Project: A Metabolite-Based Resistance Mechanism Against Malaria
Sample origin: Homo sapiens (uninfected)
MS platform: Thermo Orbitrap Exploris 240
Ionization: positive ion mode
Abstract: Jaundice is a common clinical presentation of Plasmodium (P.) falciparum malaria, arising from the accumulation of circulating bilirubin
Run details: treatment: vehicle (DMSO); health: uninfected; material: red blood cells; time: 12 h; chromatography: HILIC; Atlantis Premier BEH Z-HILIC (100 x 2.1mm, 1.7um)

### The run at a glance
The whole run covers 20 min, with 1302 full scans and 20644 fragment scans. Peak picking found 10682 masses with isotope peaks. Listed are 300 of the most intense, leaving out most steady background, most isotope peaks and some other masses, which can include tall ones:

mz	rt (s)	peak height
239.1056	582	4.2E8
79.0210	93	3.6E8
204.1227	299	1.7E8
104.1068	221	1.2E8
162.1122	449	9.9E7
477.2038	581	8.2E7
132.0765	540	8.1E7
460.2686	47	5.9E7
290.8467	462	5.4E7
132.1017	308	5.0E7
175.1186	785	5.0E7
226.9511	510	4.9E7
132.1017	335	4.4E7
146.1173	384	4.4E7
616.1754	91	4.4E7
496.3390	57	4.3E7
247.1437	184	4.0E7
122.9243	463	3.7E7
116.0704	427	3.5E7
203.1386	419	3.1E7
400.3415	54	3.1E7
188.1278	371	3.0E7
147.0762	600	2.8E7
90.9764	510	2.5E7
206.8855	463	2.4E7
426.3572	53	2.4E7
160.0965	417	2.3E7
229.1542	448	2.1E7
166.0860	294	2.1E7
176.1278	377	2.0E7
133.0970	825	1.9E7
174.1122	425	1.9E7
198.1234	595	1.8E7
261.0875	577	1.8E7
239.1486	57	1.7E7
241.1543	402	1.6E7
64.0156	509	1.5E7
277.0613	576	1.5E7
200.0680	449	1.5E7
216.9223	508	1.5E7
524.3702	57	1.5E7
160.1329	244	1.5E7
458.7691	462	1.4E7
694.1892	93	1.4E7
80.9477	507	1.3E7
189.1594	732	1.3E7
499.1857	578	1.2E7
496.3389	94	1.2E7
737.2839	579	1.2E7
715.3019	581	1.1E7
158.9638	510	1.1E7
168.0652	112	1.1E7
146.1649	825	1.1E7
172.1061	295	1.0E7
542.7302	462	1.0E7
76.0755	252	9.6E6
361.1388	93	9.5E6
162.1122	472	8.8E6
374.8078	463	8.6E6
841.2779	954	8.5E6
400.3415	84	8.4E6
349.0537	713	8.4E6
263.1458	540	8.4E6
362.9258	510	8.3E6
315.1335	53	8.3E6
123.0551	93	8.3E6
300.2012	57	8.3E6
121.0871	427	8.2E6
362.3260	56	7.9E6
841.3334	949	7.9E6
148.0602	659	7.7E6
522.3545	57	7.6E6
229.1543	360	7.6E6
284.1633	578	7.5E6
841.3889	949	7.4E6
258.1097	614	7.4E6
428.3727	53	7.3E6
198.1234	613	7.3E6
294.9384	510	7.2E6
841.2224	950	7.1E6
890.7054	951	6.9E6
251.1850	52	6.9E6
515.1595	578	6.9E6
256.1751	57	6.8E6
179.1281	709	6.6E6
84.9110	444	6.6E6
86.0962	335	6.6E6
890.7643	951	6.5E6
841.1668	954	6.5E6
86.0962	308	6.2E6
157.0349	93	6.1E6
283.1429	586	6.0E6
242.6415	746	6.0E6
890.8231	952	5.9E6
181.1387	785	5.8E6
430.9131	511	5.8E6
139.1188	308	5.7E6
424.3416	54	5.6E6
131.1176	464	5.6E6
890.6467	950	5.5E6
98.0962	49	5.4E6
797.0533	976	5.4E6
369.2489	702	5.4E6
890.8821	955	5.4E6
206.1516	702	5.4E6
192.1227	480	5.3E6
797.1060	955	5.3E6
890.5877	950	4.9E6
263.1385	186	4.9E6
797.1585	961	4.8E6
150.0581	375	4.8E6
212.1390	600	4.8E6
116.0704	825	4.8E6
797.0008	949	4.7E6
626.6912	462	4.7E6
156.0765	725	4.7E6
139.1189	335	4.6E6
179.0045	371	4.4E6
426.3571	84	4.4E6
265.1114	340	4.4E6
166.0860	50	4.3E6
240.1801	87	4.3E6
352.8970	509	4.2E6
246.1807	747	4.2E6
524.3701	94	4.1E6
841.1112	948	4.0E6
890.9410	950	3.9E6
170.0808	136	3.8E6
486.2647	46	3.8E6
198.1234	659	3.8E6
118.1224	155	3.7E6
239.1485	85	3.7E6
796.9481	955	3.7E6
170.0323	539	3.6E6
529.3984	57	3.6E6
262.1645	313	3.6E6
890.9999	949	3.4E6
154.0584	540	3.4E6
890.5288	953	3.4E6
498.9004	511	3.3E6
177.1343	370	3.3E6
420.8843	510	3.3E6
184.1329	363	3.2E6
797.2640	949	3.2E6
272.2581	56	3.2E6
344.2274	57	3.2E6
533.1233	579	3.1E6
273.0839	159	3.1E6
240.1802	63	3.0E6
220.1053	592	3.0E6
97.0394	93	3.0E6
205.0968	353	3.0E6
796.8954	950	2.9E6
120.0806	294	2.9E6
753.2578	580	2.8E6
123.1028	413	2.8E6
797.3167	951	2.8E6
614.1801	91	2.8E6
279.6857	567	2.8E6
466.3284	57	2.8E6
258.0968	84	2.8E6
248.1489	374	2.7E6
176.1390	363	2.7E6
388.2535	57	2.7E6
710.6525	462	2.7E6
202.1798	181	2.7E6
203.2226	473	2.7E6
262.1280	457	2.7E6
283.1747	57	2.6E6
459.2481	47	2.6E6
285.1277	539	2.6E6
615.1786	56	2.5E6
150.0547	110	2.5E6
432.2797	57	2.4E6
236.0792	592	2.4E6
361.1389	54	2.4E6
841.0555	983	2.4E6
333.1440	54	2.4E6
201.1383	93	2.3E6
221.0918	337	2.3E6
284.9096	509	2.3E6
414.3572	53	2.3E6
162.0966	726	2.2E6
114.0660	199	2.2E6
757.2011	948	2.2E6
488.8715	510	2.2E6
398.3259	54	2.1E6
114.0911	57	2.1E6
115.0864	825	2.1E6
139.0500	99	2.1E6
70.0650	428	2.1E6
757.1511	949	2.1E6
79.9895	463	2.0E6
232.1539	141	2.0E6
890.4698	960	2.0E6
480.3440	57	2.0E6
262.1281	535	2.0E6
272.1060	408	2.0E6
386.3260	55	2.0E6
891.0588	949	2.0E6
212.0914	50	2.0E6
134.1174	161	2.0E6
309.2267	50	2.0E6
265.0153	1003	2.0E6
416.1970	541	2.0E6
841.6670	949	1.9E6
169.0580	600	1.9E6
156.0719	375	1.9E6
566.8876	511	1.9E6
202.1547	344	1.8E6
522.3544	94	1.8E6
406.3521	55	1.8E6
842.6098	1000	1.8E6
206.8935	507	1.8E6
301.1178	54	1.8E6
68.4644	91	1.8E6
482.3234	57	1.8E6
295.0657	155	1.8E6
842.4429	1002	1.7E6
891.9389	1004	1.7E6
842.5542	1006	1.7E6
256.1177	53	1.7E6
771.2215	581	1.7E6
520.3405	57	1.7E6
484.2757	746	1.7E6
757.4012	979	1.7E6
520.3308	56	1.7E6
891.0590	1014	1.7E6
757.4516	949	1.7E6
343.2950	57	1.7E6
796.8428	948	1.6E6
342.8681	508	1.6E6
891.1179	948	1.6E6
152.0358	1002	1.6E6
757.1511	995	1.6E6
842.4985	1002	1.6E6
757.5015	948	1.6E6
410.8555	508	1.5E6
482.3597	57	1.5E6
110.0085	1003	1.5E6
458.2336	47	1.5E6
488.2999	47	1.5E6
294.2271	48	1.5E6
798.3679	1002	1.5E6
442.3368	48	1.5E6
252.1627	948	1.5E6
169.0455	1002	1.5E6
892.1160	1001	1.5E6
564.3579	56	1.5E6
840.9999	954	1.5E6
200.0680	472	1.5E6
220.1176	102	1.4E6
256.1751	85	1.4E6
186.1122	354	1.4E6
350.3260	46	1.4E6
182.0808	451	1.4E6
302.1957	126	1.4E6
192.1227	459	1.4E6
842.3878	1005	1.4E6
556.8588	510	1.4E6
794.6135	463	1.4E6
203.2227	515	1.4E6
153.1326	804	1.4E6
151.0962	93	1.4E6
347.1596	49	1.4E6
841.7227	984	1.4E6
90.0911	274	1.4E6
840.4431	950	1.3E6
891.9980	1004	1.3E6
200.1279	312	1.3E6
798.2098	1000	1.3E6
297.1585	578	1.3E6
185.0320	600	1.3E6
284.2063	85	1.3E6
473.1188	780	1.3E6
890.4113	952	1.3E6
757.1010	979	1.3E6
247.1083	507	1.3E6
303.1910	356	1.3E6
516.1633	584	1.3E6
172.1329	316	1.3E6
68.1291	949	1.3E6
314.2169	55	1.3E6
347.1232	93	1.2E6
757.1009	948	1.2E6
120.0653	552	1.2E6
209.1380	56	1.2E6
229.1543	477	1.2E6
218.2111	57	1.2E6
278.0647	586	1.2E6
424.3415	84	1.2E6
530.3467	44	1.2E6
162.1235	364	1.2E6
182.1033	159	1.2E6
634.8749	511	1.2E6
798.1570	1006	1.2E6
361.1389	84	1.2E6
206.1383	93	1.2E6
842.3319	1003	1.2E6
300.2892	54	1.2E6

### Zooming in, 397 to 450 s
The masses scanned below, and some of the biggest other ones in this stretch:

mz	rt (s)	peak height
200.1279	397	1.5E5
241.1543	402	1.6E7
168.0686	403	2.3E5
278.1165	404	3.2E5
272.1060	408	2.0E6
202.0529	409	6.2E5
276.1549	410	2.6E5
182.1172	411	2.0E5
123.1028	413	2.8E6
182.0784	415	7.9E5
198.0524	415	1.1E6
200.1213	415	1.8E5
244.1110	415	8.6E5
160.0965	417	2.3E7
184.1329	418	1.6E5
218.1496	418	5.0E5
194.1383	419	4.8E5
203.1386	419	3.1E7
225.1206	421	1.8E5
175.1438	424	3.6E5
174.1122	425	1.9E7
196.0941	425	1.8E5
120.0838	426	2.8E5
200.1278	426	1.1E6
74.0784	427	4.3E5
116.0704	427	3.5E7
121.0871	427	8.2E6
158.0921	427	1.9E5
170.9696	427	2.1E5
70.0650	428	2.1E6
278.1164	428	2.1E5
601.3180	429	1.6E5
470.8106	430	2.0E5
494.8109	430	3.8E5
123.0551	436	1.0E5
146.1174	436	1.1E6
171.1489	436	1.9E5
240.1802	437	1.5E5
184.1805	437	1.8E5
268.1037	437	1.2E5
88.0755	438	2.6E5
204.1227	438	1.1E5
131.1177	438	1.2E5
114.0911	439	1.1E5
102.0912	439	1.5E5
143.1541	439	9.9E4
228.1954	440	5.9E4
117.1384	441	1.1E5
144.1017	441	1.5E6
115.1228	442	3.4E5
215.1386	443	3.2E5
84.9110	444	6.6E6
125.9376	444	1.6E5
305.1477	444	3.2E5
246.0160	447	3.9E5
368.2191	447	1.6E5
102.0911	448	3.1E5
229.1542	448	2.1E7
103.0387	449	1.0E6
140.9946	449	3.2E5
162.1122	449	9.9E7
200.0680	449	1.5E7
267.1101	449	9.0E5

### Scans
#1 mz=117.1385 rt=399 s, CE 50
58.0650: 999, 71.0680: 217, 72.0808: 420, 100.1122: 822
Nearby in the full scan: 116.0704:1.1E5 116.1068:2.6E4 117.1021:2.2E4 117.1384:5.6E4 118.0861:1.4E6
Peaks explained: 100.1122 C6H14N+, 72.0808 C4H10N+, 58.0650 C3H8N+. Likely formula C6H16N2 ([M+H]+, ion C6H17N2+). Estimated probability 0.97.

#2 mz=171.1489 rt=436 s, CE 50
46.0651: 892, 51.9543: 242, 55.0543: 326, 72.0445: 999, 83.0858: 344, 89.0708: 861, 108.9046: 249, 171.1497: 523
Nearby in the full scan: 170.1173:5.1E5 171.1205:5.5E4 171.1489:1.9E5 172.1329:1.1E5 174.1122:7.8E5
[M+H]+ of C9H18N2O: 3-Cyclohexyl-1,1-dimethylurea, CN(C)C(=O)NC1CCCCC1. Estimated probability 0.92.
Candidates for C9H18N2O [M+H]+, with the chance of each: 92% 3-Cyclohexyl-1,1-dimethylurea, CN(C)C(=O)NC1CCCCC1; 8% something else

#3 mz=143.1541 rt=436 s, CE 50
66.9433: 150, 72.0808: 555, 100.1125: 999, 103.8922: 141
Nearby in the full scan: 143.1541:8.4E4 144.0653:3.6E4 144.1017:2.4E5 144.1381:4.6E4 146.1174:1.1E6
Assigned ions: 100.1125 C6H14N+, 72.0808 C4H10N+. The ion is C8H19N2+. Estimated probability 1.00.

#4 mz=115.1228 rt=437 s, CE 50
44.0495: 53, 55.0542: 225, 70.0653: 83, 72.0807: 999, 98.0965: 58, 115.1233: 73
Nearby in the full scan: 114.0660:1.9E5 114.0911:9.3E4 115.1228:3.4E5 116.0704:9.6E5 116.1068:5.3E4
Fragment formulas: 98.0965 C6H12N+, 72.0807 C4H10N+, 70.0653 C4H8N+, 55.0542 C4H7+. Likely formula C6H14N2 ([M+H]+, ion C6H15N2+). Estimated probability 0.74.
Candidates for C6H14N2 [M+H]+, with the chance of each: 5% 2,4,5-trimethylimidazolidine, CC1NC(C)C(C)N1; 4% 2-methyl-1,3-diazepane, CC1NCCCCN1; 4% N'-ethenylbutane-1,4-diamine, C=CNCCCCN; 3% 2-(aziridin-1-yl)-2-methylpropan-1-amine, CC(C)(CN)N1CC1; 84% something else

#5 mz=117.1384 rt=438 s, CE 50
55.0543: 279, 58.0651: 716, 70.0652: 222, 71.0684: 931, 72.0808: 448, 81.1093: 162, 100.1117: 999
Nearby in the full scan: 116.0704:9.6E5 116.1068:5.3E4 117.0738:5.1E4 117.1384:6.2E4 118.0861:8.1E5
Likely formula C6H16N2 ([M+H]+, ion C6H17N2+). Estimated probability 0.90.

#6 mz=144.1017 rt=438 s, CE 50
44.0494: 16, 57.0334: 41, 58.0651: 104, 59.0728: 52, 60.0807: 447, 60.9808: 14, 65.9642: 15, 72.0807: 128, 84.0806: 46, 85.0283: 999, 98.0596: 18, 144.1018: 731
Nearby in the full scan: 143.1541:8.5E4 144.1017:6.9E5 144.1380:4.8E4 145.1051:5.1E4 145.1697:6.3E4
The ion is C7H14NO2+. Estimated probability 1.00.

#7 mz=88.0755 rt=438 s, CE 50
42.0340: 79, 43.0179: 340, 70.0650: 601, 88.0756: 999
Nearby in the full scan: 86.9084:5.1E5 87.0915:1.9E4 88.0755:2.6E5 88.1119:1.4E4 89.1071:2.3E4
Likely formula C4H9NO ([M+H]+, ion C4H10NO+). Estimated probability 0.92.
Candidates for C4H9NO [M+H]+, with the chance of each: 19% Dimethylacetamide, CC(=O)N(C)C; 6% N-ethylacetamide, CCNC(C)=O; 4% 2-(1-Aziridinyl)ethanol, OCCN1CC1; 71% something else

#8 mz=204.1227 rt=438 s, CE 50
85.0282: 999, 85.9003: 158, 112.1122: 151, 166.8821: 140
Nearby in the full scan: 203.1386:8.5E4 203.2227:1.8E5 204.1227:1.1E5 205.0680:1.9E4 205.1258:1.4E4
The ion is C9H18NO4+. Estimated probability 0.99.

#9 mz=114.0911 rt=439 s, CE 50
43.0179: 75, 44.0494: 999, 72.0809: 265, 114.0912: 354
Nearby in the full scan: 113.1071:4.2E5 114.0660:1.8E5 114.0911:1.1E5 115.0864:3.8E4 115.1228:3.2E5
The ion is C6H12NO+. Estimated probability 0.97.

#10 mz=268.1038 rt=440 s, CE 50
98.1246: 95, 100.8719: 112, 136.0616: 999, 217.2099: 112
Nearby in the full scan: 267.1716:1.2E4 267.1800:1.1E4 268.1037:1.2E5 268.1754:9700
The ion is C10H14N5O4+. Estimated probability 0.93.
Candidates for C10H13N5O4 [M+H]+, with the chance of each: 17% 2-(hydroxymethyl)-5-(2-imino-1H-purin-9-yl)oxolane-3,4-diol, N=c1nc2c(c[nH]1)ncn2C1OC(CO)C(O)C1O; 6% Adenosine, Nc1ncnc2c1ncn2C1OC(CO)C(O)C1O; 4% 2-(6-aminopurin-9-yl)oxane-3,4,5-triol, Nc1ncnc2c1ncn2C1OCC(O)C(O)C1O; 73% something else

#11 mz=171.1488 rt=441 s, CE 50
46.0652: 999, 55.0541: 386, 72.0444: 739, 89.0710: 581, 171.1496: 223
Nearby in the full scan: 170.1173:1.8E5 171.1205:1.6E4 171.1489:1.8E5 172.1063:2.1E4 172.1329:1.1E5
Likely formula C9H18N2O ([M+H]+, ion C9H19N2O+). Estimated probability 0.99.
Candidates for C9H18N2O [M+H]+, with the chance of each: 31% 3-Cyclohexyl-1,1-dimethylurea, CN(C)C(=O)NC1CCCCC1; 69% something else

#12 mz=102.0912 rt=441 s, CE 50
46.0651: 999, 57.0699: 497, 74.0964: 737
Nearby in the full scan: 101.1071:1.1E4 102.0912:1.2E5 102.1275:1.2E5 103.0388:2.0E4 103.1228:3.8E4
The ion is C5H12NO+. Possibly formed in the source. Estimated probability 1.00.

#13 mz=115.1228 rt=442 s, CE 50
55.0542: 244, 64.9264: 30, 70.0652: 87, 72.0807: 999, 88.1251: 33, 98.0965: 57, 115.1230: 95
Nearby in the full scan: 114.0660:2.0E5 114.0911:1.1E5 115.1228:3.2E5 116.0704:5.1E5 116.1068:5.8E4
Likely formula C6H14N2 ([M+H]+, ion C6H15N2+). Estimated probability 0.74.
Candidates for C6H14N2 [M+H]+, with the chance of each: 5% 2,4,5-trimethylimidazolidine, CC1NC(C)C(C)N1; 4% 2-methyl-1,3-diazepane, CC1NCCCCN1; 4% N'-ethenylbutane-1,4-diamine, C=CNCCCCN; 3% 2-(aziridin-1-yl)-2-methylpropan-1-amine, CC(C)(CN)N1CC1; 84% something else

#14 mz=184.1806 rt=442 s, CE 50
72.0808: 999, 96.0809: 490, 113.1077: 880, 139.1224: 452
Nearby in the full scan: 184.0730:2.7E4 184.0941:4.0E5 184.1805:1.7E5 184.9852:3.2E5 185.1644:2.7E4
The ion is C10H22N3+. Estimated probability 1.00.

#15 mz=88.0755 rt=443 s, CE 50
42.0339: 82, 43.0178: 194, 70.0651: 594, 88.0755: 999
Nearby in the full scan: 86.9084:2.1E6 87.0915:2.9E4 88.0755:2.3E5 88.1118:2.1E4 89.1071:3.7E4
Assigned product ions: 70.0651 C4H8N+, 43.0178 C2H3O+, 42.0339 C2H4N+. Likely formula C4H9NO ([M+H]+, ion C4H10NO+). Estimated probability 0.92.
Candidates for C4H9NO [M+H]+, with the chance of each: 10% Dimethylacetamide, CC(=O)N(C)C; 6% N-ethylacetamide, CCNC(C)=O; 4% 2-(1-Aziridinyl)ethanol, OCCN1CC1; 80% something else

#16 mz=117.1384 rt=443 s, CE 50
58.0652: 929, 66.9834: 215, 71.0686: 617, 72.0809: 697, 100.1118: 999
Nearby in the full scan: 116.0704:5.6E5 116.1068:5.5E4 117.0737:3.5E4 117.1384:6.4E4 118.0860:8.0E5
Likely formula C6H16N2 ([M+H]+, ion C6H17N2+). Estimated probability 0.95.

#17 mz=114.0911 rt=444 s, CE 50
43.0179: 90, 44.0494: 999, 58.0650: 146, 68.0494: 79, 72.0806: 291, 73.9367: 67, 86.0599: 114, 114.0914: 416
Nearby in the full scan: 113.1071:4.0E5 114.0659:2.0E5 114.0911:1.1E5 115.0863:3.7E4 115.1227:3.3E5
The ion is C6H12NO+. Estimated probability 0.97.

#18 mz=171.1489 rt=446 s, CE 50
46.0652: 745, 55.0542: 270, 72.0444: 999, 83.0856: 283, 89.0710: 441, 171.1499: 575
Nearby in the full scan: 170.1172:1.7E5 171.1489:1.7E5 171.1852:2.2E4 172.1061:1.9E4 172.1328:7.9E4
[M+H]+ of C9H18N2O: 3-Cyclohexyl-1,1-dimethylurea, CN(C)C(=O)NC1CCCCC1. Estimated probability 0.92.
Candidates for C9H18N2O [M+H]+, with the chance of each: 92% 3-Cyclohexyl-1,1-dimethylurea, CN(C)C(=O)NC1CCCCC1; 8% something else

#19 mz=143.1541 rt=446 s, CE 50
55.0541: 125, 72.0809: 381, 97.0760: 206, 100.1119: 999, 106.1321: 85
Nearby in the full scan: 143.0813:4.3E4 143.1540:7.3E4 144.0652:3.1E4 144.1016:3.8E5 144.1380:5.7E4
Assigned product ions: 100.1119 C6H14N+, 72.0809 C4H10N+. The ion is C8H19N2+. Estimated probability 1.00.

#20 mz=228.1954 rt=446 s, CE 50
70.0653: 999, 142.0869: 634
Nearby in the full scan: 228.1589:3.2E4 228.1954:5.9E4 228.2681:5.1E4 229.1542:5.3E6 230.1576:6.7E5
Assigned ions: 142.0869 C7H12NO2+, 70.0653 C4H8N+. The ion is C13H26NO2+. Estimated probability 0.99.

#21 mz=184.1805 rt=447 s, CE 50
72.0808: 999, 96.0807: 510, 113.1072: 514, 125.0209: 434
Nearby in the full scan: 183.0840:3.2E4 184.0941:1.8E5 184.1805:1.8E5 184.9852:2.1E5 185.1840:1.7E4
Likely formula C10H21N3 ([M+H]+, ion C10H22N3+). Estimated probability 0.79. The spectrum may be mixed.
Candidates for C10H21N3 [M+H]+, with the chance of each: 15% N'-(3,4,5,6-tetrahydro-2H-azepin-7-yl)butane-1,4-diamine, NCCCCNC1=NCCCCC1; 85% something else

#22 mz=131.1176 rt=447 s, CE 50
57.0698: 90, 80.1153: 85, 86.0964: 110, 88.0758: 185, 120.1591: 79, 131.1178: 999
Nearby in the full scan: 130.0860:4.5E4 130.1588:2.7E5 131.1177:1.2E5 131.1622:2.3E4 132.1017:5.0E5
Neutral losses: CH3NO to 86.0964. Assigned ions: 88.0758 C4H10NO+, 86.0964 C5H12N+. Likely formula C6H14N2O ([M+H]+, ion C6H15N2O+). Estimated probability 0.86.
Candidates for C6H14N2O [M+H]+, with the chance of each: 10% isoleucinamide, CCC(C)C(N)C(N)=O; 6% CC(C)CC(N)C(N)=O; 84% something else

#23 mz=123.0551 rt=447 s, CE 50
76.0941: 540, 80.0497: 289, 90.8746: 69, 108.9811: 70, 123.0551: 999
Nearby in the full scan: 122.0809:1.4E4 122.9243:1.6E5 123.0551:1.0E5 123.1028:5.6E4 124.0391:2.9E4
Neutral losses: HNCO to 80.0497. Tentative composition C6H7N2O+. The spectrum may be mixed.

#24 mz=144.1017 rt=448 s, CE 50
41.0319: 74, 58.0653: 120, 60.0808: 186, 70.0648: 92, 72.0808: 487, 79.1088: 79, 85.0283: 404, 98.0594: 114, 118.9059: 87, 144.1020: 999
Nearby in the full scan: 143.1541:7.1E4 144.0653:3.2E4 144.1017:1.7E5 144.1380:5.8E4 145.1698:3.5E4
Neutral losses: C2H6O to 98.0594, C3H9N to 85.0283. Fragments: 85.0283 C4H5O2+, 72.0808 C4H10N+, 60.0808 C3H10N+. [M]+ of C7H14NO2; best candidate, uncertain: 4-(trimethylammonio)but-2-enoate, C[N+](C)(C)CC=CC(=O)O. Estimated probability 0.65.
Candidates for C7H14NO2 [M]+, with the chance of each: 65% 4-(trimethylammonio)but-2-enoate, C[N+](C)(C)CC=CC(=O)O; 35% something else

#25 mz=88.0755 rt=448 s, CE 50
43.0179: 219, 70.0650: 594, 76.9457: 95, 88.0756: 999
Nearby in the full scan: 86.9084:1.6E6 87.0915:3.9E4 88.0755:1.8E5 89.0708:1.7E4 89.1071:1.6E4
Neutral losses: H2O to 70.0650, C2H7N to 43.0179. Fragment formulas: 70.0650 C4H8N+, 43.0179 C2H3O+. Likely formula C4H9NO ([M+H]+, ion C4H10NO+). Estimated probability 0.88.
Candidates for C4H9NO [M+H]+, with the chance of each: 14% 2-(1-Aziridinyl)ethanol, OCCN1CC1; 86% something else

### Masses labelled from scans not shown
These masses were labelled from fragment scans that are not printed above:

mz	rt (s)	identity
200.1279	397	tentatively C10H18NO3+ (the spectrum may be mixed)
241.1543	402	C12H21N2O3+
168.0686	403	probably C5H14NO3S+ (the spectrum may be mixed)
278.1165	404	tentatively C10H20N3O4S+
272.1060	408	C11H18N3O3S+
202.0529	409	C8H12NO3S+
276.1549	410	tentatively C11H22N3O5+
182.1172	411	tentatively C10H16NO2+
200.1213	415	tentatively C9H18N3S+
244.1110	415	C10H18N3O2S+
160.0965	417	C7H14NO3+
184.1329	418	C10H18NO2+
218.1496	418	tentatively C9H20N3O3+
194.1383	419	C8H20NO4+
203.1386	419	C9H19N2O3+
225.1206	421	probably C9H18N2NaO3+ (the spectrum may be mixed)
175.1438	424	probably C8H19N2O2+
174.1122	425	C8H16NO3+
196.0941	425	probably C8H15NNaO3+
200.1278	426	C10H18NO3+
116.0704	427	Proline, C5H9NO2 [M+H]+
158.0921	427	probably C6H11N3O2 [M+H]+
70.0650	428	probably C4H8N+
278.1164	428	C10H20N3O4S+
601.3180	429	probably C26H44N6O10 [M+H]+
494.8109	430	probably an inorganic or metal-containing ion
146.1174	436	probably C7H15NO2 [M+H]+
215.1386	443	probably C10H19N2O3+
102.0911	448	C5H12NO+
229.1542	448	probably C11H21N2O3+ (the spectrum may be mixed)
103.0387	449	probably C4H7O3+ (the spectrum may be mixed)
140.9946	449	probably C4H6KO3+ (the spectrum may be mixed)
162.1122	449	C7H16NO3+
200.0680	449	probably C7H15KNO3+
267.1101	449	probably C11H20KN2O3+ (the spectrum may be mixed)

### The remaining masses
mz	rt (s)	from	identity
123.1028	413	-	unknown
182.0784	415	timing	probably [M+Na]+ of the molecule that gives 160.0965 (C7H13NO3)
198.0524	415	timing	probably [M+K]+ of the molecule that gives 160.0965 (C7H13NO3)
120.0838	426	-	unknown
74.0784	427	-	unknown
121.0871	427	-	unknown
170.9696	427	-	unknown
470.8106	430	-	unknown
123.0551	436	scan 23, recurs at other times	tentatively C6H7N2O+ (the spectrum may be mixed) (perhaps background, or a peak's tail)
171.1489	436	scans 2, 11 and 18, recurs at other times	3-Cyclohexyl-1,1-dimethylurea, C9H18N2O [M+H]+ (perhaps background, or a peak's tail)
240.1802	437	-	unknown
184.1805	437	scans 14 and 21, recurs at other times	probably C10H21N3 [M+H]+ (the spectrum may be mixed) (perhaps background, or a peak's tail)
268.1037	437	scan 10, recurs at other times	C10H14N5O4+ (perhaps background, or a peak's tail)
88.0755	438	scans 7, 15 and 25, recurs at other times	probably C4H9NO [M+H]+ (perhaps background, or a peak's tail)
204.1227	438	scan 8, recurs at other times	C9H18NO4+ (perhaps background, or a peak's tail)
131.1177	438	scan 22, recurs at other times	probably C6H14N2O [M+H]+ (perhaps background, or a peak's tail)
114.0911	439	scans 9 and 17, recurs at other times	C6H12NO+ (perhaps background, or a peak's tail)
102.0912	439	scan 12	C5H12NO+
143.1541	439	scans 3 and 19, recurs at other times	C8H19N2+ (perhaps background, or a peak's tail)
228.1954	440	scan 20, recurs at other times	C13H26NO2+ (perhaps background, or a peak's tail)
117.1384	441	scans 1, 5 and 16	probably C6H16N2 [M+H]+
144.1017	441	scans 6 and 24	tentatively 4-(trimethylammonio)but-2-enoate, C7H14NO2 [M]+
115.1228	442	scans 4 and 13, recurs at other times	probably C6H14N2 [M+H]+ (perhaps background, or a peak's tail)
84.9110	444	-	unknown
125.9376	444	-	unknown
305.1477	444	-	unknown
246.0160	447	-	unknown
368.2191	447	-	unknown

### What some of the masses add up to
- At 417 s, 3 masses probably come from one molecule, C7H13NO3: 160.0965 [M+H]+, 182.0784 [M+Na]+ and 198.0524 [M+K]+.